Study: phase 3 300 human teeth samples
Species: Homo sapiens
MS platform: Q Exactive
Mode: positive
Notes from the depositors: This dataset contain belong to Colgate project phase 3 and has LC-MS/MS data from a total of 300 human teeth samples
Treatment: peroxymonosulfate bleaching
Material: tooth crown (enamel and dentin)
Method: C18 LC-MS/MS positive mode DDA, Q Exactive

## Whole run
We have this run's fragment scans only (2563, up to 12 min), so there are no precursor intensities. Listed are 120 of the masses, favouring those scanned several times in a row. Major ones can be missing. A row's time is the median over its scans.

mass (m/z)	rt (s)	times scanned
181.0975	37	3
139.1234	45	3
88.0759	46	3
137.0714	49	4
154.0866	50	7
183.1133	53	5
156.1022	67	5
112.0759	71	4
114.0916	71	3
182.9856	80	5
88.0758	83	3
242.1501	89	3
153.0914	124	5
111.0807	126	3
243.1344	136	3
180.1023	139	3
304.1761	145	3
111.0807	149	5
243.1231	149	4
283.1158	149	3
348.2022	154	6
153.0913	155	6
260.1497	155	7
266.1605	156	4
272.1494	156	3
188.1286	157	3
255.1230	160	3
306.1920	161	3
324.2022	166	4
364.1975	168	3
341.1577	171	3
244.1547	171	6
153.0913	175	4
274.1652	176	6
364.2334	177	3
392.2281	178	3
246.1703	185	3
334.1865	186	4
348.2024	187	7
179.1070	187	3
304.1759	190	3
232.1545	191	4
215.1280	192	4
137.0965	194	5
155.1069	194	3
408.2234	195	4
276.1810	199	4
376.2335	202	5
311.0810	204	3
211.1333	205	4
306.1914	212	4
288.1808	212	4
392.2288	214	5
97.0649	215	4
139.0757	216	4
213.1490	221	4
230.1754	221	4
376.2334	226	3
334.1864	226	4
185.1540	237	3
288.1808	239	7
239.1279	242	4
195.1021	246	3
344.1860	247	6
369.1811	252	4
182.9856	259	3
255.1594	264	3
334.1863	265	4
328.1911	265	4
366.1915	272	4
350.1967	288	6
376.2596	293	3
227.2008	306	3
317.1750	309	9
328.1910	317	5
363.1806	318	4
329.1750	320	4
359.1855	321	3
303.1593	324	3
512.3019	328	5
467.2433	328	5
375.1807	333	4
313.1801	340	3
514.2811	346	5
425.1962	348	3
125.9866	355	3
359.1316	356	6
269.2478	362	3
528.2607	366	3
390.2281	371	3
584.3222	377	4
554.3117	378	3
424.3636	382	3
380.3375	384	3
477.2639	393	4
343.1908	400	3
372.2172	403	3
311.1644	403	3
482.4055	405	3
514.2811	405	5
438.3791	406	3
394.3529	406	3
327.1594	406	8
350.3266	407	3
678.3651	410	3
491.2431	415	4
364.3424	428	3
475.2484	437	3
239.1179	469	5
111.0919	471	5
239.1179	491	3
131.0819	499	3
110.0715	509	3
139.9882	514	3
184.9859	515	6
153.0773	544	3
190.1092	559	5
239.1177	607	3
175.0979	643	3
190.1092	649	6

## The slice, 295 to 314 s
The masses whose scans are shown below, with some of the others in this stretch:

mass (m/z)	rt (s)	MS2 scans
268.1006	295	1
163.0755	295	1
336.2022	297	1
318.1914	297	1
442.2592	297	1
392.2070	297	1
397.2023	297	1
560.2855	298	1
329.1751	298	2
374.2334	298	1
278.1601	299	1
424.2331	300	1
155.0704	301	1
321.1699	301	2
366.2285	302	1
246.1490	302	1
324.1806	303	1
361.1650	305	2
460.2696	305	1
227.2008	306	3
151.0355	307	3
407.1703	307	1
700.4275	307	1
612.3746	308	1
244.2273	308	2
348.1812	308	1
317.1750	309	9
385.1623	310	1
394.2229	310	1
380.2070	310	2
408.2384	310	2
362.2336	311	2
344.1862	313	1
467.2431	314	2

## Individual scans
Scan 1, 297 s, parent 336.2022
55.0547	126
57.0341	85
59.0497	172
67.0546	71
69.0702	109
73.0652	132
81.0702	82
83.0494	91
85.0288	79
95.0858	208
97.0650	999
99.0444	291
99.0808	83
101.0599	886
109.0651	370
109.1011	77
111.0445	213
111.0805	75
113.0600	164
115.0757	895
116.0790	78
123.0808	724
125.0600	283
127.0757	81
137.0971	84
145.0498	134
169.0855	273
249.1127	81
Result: Ion C15H30NO7+, likely [M+NH4]+ of C15H26O7; structure open.
Assigned peaks:
  55.0547: C4H7+
  57.0341: C3H5O+
  59.0497: C3H7O+
  67.0546: C5H7+
  69.0702: C5H9+
  73.0652: C4H9O+
  81.0702: C6H9+
  83.0494: C5H7O+
  85.0288: C4H5O2+
  95.0858: C7H11+
  97.0650: C6H9O+
  99.0444: C5H7O2+
  99.0808: C6H11O+
  101.0599: C5H9O2+
  109.0651: C7H9O+
  109.1011: C8H13+
  111.0445: C6H7O2+
  111.0805: C7H11O+
  113.0600: C6H9O2+
  115.0757: C6H11O2+
  125.0600: C7H9O2+
  127.0757: C7H11O2+
  137.0971: C9H13O+
  145.0498: C6H9O4+
  169.0855: C9H13O3+

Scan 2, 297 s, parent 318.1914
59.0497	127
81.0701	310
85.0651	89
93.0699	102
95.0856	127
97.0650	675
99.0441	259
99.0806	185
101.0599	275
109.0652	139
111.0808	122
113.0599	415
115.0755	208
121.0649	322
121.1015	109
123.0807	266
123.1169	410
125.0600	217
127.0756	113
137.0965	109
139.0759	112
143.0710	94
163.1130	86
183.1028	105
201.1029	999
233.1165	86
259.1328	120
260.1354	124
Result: Ion C15H28NO6+, likely [M+NH4]+ of C15H24O6; structure open. A better scan would help confirm this.
Assigned peaks:
  59.0497: C3H7O+
  81.0701: C6H9+
  85.0651: C5H9O+
  93.0699: C7H9+
  95.0856: C7H11+
  97.0650: C6H9O+
  99.0441: C5H7O2+
  99.0806: C6H11O+
  101.0599: C5H9O2+
  109.0652: C7H9O+
  111.0808: C7H11O+
  113.0599: C6H9O2+
  115.0755: C6H11O2+
  121.0649: C8H9O+
  121.1015: C9H13+
  123.1169: C9H15+
  125.0600: C7H9O2+
  127.0756: C7H11O2+
  137.0965: C9H13O+
  139.0759: C8H11O2+
  143.0710: C7H11O3+
  163.1130: C11H15O+
  183.1028: C10H15O3+

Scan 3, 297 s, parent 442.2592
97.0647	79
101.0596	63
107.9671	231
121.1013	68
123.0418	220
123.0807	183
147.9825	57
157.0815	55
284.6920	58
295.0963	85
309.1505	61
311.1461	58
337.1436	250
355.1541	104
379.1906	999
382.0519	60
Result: Low-mass fragments fit 121.1013 C9H13+. No confident formula. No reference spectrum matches.

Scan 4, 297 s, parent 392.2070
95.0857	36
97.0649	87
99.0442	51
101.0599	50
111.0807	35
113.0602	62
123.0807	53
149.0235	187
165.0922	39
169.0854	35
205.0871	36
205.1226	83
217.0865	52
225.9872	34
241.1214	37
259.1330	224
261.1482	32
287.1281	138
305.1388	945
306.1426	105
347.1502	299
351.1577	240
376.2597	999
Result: Tentative composition C21H30NO6+.
Assigned peaks:
  97.0649: C6H9O+
  99.0442: C5H7O2+
  101.0599: C5H9O2+
  113.0602: C6H9O2+
  149.0235: C8H5O3+
  205.1226: C13H17O2+
  217.0865: C13H13O3+
  259.1330: C16H19O3+
  287.1281: C17H19O4+
  305.1388: C17H21O5+ loss of C4H9NO
  347.1502: C19H23O6+ loss of C2H7N

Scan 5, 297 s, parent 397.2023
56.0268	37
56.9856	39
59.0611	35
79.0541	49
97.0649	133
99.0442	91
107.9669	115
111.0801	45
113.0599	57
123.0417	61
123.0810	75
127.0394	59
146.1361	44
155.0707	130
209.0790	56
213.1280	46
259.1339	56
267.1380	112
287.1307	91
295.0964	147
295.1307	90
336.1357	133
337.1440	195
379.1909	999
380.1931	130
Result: Tentative composition C24H29O5+.
Assigned peaks:
  79.0541: C6H7+
  97.0649: C6H9O+
  99.0442: C5H7O2+
  111.0801: C7H11O+
  113.0599: C6H9O2+
  127.0394: C6H7O3+
  155.0707: C8H11O3+
  213.1280: C15H17O+
  259.1339: C16H19O3+
  267.1380: C18H19O2+
  295.0964: C18H15O4+
  336.1357: C21H20O4+•
  337.1440: C21H21O4+ loss of C3H8O
  379.1909: C24H27O4+ loss of H2O

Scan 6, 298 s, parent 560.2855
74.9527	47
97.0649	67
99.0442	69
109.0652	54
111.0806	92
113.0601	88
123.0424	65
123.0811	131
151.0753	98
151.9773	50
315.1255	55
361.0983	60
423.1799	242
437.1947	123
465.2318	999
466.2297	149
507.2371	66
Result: Low-mass fragments fit 113.0601 C6H9O2+, 111.0806 C7H11O+, 109.0652 C7H9O+, 99.0442 C5H7O2+, 97.0649 C6H9O+. No confident formula. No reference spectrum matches.

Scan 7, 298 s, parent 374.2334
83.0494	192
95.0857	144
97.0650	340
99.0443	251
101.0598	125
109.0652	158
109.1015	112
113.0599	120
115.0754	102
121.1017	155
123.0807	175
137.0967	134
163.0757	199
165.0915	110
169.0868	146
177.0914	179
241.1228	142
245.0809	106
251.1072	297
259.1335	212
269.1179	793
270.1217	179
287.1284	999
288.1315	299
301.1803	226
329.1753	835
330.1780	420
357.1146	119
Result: Tentative composition C22H32NO4+. Another ion of the same compound would help confirm this.
Assigned peaks:
  83.0494: C5H7O+
  95.0857: C7H11+
  97.0650: C6H9O+
  99.0443: C5H7O2+
  101.0598: C5H9O2+
  109.0652: C7H9O+
  109.1015: C8H13+
  113.0599: C6H9O2+
  115.0754: C6H11O2+
  121.1017: C9H13+
  137.0967: C9H13O+
  163.0757: C10H11O2+
  165.0915: C10H13O2+
  169.0868: C9H13O3+
  177.0914: C11H13O2+
  241.1228: C16H17O2+
  245.0809: C14H13O4+
  259.1335: C16H19O3+
  287.1284: C17H19O4+ loss of C5H13N
  301.1803: C19H25O3+ loss of C3H7NO
  329.1753: C20H25O4+ loss of C2H7N

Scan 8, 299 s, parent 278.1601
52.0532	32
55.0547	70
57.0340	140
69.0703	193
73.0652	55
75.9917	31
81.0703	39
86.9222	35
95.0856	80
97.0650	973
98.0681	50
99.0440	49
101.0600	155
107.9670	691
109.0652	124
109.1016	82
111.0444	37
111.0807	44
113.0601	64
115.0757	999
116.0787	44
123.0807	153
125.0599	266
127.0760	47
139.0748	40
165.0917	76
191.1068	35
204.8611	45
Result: Ion C12H24NO6+, likely [M+NH4]+ of C12H20O6; structure open.
Assigned peaks:
  55.0547: C4H7+
  57.0340: C3H5O+
  69.0703: C5H9+
  73.0652: C4H9O+
  95.0856: C7H11+
  97.0650: C6H9O+
  99.0440: C5H7O2+
  101.0600: C5H9O2+
  109.0652: C7H9O+
  109.1016: C8H13+
  111.0807: C7H11O+
  113.0601: C6H9O2+
  115.0757: C6H11O2+
  125.0599: C7H9O2+
  127.0760: C7H11O2+
  165.0917: C10H13O2+

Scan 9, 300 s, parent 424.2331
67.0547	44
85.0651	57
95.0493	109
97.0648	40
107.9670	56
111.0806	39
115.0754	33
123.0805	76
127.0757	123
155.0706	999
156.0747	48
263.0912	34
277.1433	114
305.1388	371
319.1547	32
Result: Ion C22H34NO7+, likely [M+NH4]+ of C22H30O7; structure open. A better scan would help confirm this.
Assigned peaks:
  67.0547: C5H7+
  85.0651: C5H9O+
  95.0493: C6H7O+
  127.0757: C7H11O2+
  155.0706: C8H11O3+
  277.1433: C16H21O4+
  305.1388: C17H21O5+

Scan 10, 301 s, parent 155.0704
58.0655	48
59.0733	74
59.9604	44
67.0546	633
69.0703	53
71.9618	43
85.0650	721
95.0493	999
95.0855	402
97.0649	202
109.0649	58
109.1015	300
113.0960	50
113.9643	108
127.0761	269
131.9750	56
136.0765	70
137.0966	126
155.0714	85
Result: Ion formula C8H11O3+; adduct and structure open.
Assigned peaks:
  67.0546: C5H7+ loss of C3H4O3
  69.0703: C5H9+ loss of C3H2O3
  85.0650: C5H9O+ loss of C3H2O2
  95.0493: C6H7O+ loss of C2H4O2
  97.0649: C6H9O+ loss of C2H2O2
  109.0649: C7H9O+ loss of CH2O2
  127.0761: C7H11O2+ loss of CO
  155.0714: precursor

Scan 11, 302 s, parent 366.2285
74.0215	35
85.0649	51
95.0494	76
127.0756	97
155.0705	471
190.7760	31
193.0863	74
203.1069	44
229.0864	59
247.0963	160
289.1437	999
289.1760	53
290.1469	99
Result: Ion C20H32NO5+, likely [M+NH4]+ of C20H28O5; structure open.
Assigned peaks:
  85.0649: C5H9O+
  95.0494: C6H7O+
  127.0756: C7H11O2+
  155.0705: C8H11O3+
  193.0863: C11H13O3+
  203.1069: C13H15O2+
  289.1437: C17H21O4+

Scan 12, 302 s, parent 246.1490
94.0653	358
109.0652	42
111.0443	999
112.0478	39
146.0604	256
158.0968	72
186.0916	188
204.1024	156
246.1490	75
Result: Ion C15H20NO2+, likely [M+H]+ of C15H19NO2; structure open.
Assigned peaks:
  94.0653: C6H8N+
  109.0652: C7H9O+
  111.0443: C6H7O2+
  146.0604: C9H8NO+
  158.0968: C11H12N+ loss of C4H8O2
  186.0916: C12H12NO+ loss of C3H8O
  204.1024: C12H14NO2+ loss of C3H6
  246.1490: precursor

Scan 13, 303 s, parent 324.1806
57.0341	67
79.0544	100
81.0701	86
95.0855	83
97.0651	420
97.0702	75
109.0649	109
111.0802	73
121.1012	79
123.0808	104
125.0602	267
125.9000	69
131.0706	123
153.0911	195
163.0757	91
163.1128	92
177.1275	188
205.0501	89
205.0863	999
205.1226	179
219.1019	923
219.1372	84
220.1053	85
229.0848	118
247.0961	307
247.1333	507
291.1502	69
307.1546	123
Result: Ion formula C17H26NO5+; adduct and structure open.
Assigned peaks:
  57.0341: C3H5O+
  79.0544: C6H7+
  81.0701: C6H9+
  95.0855: C7H11+
  97.0651: C6H9O+
  109.0649: C7H9O+
  111.0802: C7H11O+
  121.1012: C9H13+
  125.0602: C7H9O2+
  131.0706: C6H11O3+
  153.0911: C9H13O2+
  163.0757: C10H11O2+
  163.1128: C11H15O+
  177.1275: C12H17O+
  205.0863: C12H13O3+
  205.1226: C13H17O2+
  219.1019: C13H15O3+
  247.0961: C14H15O4+
  247.1333: C15H19O3+ loss of C2H7NO2
  307.1546: C17H23O5+ loss of NH3

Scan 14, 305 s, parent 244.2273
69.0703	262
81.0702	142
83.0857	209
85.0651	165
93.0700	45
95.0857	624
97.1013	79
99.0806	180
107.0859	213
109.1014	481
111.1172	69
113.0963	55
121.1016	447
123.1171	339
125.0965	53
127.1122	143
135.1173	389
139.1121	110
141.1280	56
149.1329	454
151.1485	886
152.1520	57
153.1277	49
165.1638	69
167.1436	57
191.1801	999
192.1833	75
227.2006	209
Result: Ion formula C14H30NO2+; adduct and structure open.
Assigned peaks:
  69.0703: C5H9+
  81.0702: C6H9+
  83.0857: C6H11+
  85.0651: C5H9O+
  93.0700: C7H9+
  95.0857: C7H11+
  97.1013: C7H13+
  99.0806: C6H11O+
  107.0859: C8H11+
  109.1014: C8H13+
  111.1172: C8H15+
  113.0963: C7H13O+
  121.1016: C9H13+
  123.1171: C9H15+
  125.0965: C8H13O+
  127.1122: C8H15O+
  141.1280: C9H17O+
  149.1329: C11H17+
  151.1485: C11H19+
  165.1638: C12H21+
  167.1436: C11H19O+
  191.1801: C14H23+ loss of 2 H2O + NH3
  227.2006: C14H27O2+ loss of NH3

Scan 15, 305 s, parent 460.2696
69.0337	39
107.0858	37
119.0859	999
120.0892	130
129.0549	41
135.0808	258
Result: Low-mass fragments fit 135.0808 C9H11O+, 119.0859 C9H11+. No confident formula. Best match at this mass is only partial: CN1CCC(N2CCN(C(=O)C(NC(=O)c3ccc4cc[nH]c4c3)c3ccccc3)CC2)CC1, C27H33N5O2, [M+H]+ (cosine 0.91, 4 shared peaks).

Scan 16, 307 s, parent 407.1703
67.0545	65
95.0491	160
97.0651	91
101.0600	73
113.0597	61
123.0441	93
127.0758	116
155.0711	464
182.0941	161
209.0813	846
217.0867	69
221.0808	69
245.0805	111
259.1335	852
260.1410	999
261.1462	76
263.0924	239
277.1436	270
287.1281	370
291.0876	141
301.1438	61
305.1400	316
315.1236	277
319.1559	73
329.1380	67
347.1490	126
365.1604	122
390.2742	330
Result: Tentative composition C21H27O8+.
Assigned peaks:
  67.0545: C5H7+
  95.0491: C6H7O+
  97.0651: C6H9O+
  101.0600: C5H9O2+
  113.0597: C6H9O2+
  123.0441: C7H7O2+
  127.0758: C7H11O2+
  155.0711: C8H11O3+
  182.0941: C10H14O3+•
  209.0813: C11H13O4+
  217.0867: C13H13O3+
  221.0808: C12H13O4+
  245.0805: C14H13O4+
  259.1335: C16H19O3+
  260.1410: C16H20O3+•
  263.0924: C14H15O5+
  277.1436: C16H21O4+
  287.1281: C17H19O4+
  291.0876: C15H15O6+
  301.1438: C18H21O4+
  305.1400: C17H21O5+
  315.1236: C18H19O5+ loss of C3H8O3
  319.1559: C18H23O5+ loss of C3H4O3
  329.1380: C19H21O5+ loss of C2H6O3
  347.1490: C19H23O6+ loss of C2H4O2
  365.1604: C19H25O7+ loss of C2H2O

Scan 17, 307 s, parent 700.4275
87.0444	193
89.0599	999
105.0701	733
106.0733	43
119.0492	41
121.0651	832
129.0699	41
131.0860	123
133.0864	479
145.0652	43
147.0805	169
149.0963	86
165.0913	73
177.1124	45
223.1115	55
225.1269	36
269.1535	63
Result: Ion C36H62NO12+, likely [M+NH4]+ of C36H58O12; structure open.
Assigned peaks:
  87.0444: C4H7O2+
  89.0599: C4H9O2+
  105.0701: C8H9+
  119.0492: C8H7O+
  121.0651: C8H9O+
  129.0699: C10H9+
  131.0860: C10H11+
  133.0864: C6H13O3+
  145.0652: C10H9O+
  147.0805: C10H11O+
  149.0963: C10H13O+
  165.0913: C10H13O2+
  177.1124: C8H17O4+
  223.1115: C16H15O+
  269.1535: C18H21O2+

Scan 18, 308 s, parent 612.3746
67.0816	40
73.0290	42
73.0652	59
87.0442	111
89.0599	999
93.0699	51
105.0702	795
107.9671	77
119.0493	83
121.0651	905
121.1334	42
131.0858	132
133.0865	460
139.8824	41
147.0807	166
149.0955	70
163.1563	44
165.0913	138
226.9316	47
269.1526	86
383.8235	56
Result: Ion C32H54NO10+, likely [M+NH4]+ of C32H50O10; structure open.
Possible structures for C32H50O10 [M+NH4]+ (probability):
  CC(c1ccccc1)c1ccc(OCCOCCOCCOCCOCCOCCOCCOCCOCCO)cc1 (in silico): 9%
  OCCOCCOCCOCCOCCOCCOCCOCCOCCOc1ccccc1CCc1ccccc1 (in silico): 3%
  other: 88%
Assigned peaks:
  73.0290: C3H5O2+
  73.0652: C4H9O+
  87.0442: C4H7O2+
  89.0599: C4H9O2+
  93.0699: C7H9+
  105.0702: C8H9+
  119.0493: C8H7O+
  121.0651: C8H9O+
  131.0858: C10H11+
  133.0865: C6H13O3+
  147.0807: C10H11O+
  149.0955: C10H13O+
  165.0913: C10H13O2+

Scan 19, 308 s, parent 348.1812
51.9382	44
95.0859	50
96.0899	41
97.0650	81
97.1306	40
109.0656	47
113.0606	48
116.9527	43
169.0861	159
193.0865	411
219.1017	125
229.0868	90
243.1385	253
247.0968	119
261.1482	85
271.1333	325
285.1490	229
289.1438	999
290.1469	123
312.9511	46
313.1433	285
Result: Ion C19H26NO5+, likely [M+NH4]+ of C19H22O5; structure open.
Assigned peaks:
  95.0859: C7H11+
  97.0650: C6H9O+
  109.0656: C7H9O+
  113.0606: C6H9O2+
  169.0861: C9H13O3+
  193.0865: C11H13O3+
  219.1017: C13H15O3+
  229.0868: C14H13O3+
  243.1385: C16H19O2+
  247.0968: C14H15O4+
  261.1482: C16H21O3+ loss of C3H5NO2
  271.1333: C17H19O3+ loss of C2H7NO2
  285.1490: C18H21O3+ loss of CH5NO2
  289.1438: C17H21O4+ loss of C2H5NO
  313.1433: C19H21O4+ loss of H2O + NH3

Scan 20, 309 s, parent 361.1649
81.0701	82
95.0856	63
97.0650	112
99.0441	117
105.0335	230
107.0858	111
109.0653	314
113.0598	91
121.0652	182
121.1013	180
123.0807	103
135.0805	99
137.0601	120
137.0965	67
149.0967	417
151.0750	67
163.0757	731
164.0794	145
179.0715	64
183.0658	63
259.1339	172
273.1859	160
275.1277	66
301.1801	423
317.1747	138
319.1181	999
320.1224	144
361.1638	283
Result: Ion formula C20H25O6+; adduct and structure open.
Assigned peaks:
  81.0701: C6H9+
  95.0856: C7H11+
  97.0650: C6H9O+
  99.0441: C5H7O2+
  105.0335: C7H5O+
  107.0858: C8H11+
  109.0653: C7H9O+
  113.0598: C6H9O2+
  121.0652: C8H9O+
  121.1013: C9H13+
  135.0805: C9H11O+
  137.0601: C8H9O2+
  137.0965: C9H13O+
  149.0967: C10H13O+
  151.0750: C9H11O2+
  163.0757: C10H11O2+
  179.0715: C10H11O3+
  183.0658: C9H11O4+
  259.1339: C16H19O3+
  273.1859: C18H25O2+ loss of C2O4
  275.1277: C16H19O4+ loss of C4H6O2
  317.1747: C19H25O4+ loss of CO2
  319.1181: C17H19O6+ loss of C3H6
  361.1638: precursor

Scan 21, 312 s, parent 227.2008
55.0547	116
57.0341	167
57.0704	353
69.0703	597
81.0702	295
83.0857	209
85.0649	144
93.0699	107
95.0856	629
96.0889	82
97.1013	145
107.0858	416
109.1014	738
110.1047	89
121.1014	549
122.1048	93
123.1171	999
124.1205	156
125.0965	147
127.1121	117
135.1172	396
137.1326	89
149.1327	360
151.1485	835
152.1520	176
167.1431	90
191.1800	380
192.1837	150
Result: Ion formula C14H27O2+; adduct and structure open.
Assigned peaks:
  55.0547: C4H7+
  57.0341: C3H5O+
  57.0704: C4H9+
  69.0703: C5H9+
  81.0702: C6H9+
  83.0857: C6H11+
  85.0649: C5H9O+
  93.0699: C7H9+
  95.0856: C7H11+
  97.1013: C7H13+
  107.0858: C8H11+
  109.1014: C8H13+
  121.1014: C9H13+
  123.1171: C9H15+
  125.0965: C8H13O+
  127.1121: C8H15O+
  137.1326: C10H17+ loss of C4H10O2
  149.1327: C11H17+
  151.1485: C11H19+ loss of C3H8O2
  167.1431: C11H19O+ loss of C3H8O
  191.1800: C14H23+ loss of 2 H2O

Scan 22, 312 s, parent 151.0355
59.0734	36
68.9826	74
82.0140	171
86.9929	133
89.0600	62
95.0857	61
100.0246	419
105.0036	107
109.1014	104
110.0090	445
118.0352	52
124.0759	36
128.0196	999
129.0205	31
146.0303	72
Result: Probably not a sample metabolite as such: magnesium adduct ion, MgC5H7N2O2+.

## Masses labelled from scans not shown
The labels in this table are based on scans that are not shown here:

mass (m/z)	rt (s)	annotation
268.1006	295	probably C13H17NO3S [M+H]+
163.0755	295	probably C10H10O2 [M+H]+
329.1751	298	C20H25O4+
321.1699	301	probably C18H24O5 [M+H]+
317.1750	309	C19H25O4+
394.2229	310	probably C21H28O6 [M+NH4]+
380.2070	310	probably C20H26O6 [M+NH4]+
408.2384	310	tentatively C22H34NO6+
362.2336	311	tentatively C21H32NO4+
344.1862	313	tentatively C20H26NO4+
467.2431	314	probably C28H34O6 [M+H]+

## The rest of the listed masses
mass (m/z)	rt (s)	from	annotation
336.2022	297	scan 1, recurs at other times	probably C15H26O7 [M+NH4]+ (perhaps background, or a peak's tail)
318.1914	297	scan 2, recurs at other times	probably C15H24O6 [M+NH4]+ (perhaps background, or a peak's tail)
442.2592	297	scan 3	not assigned
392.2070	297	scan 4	tentatively C21H30NO6+
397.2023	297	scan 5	tentatively C24H29O5+
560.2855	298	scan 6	not assigned
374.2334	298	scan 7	tentatively C22H32NO4+
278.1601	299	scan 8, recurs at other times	probably C12H20O6 [M+NH4]+ (perhaps background, or a peak's tail)
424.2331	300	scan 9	probably C22H30O7 [M+NH4]+
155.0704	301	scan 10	C8H11O3+
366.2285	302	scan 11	probably C20H28O5 [M+NH4]+
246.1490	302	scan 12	probably C15H19NO2 [M+H]+
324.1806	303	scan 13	C17H26NO5+
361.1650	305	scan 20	C20H25O6+
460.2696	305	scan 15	not assigned
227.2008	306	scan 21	C14H27O2+
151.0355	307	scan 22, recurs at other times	probably a magnesium adduct ion (perhaps background, or a peak's tail)
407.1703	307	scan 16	tentatively C21H27O8+
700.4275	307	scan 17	probably C36H58O12 [M+NH4]+
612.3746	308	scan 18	probably C32H50O10 [M+NH4]+
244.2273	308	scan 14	C14H30NO2+
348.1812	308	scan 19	probably C19H22O5 [M+NH4]+
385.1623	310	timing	probably [M+Na]+ of the molecule that gives 380.2070 (C20H26O6)

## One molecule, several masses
- At 310 s, 2 masses probably come from one molecule, C20H26O6: 380.2070 [M+NH4]+ and 385.1623 [M+Na]+.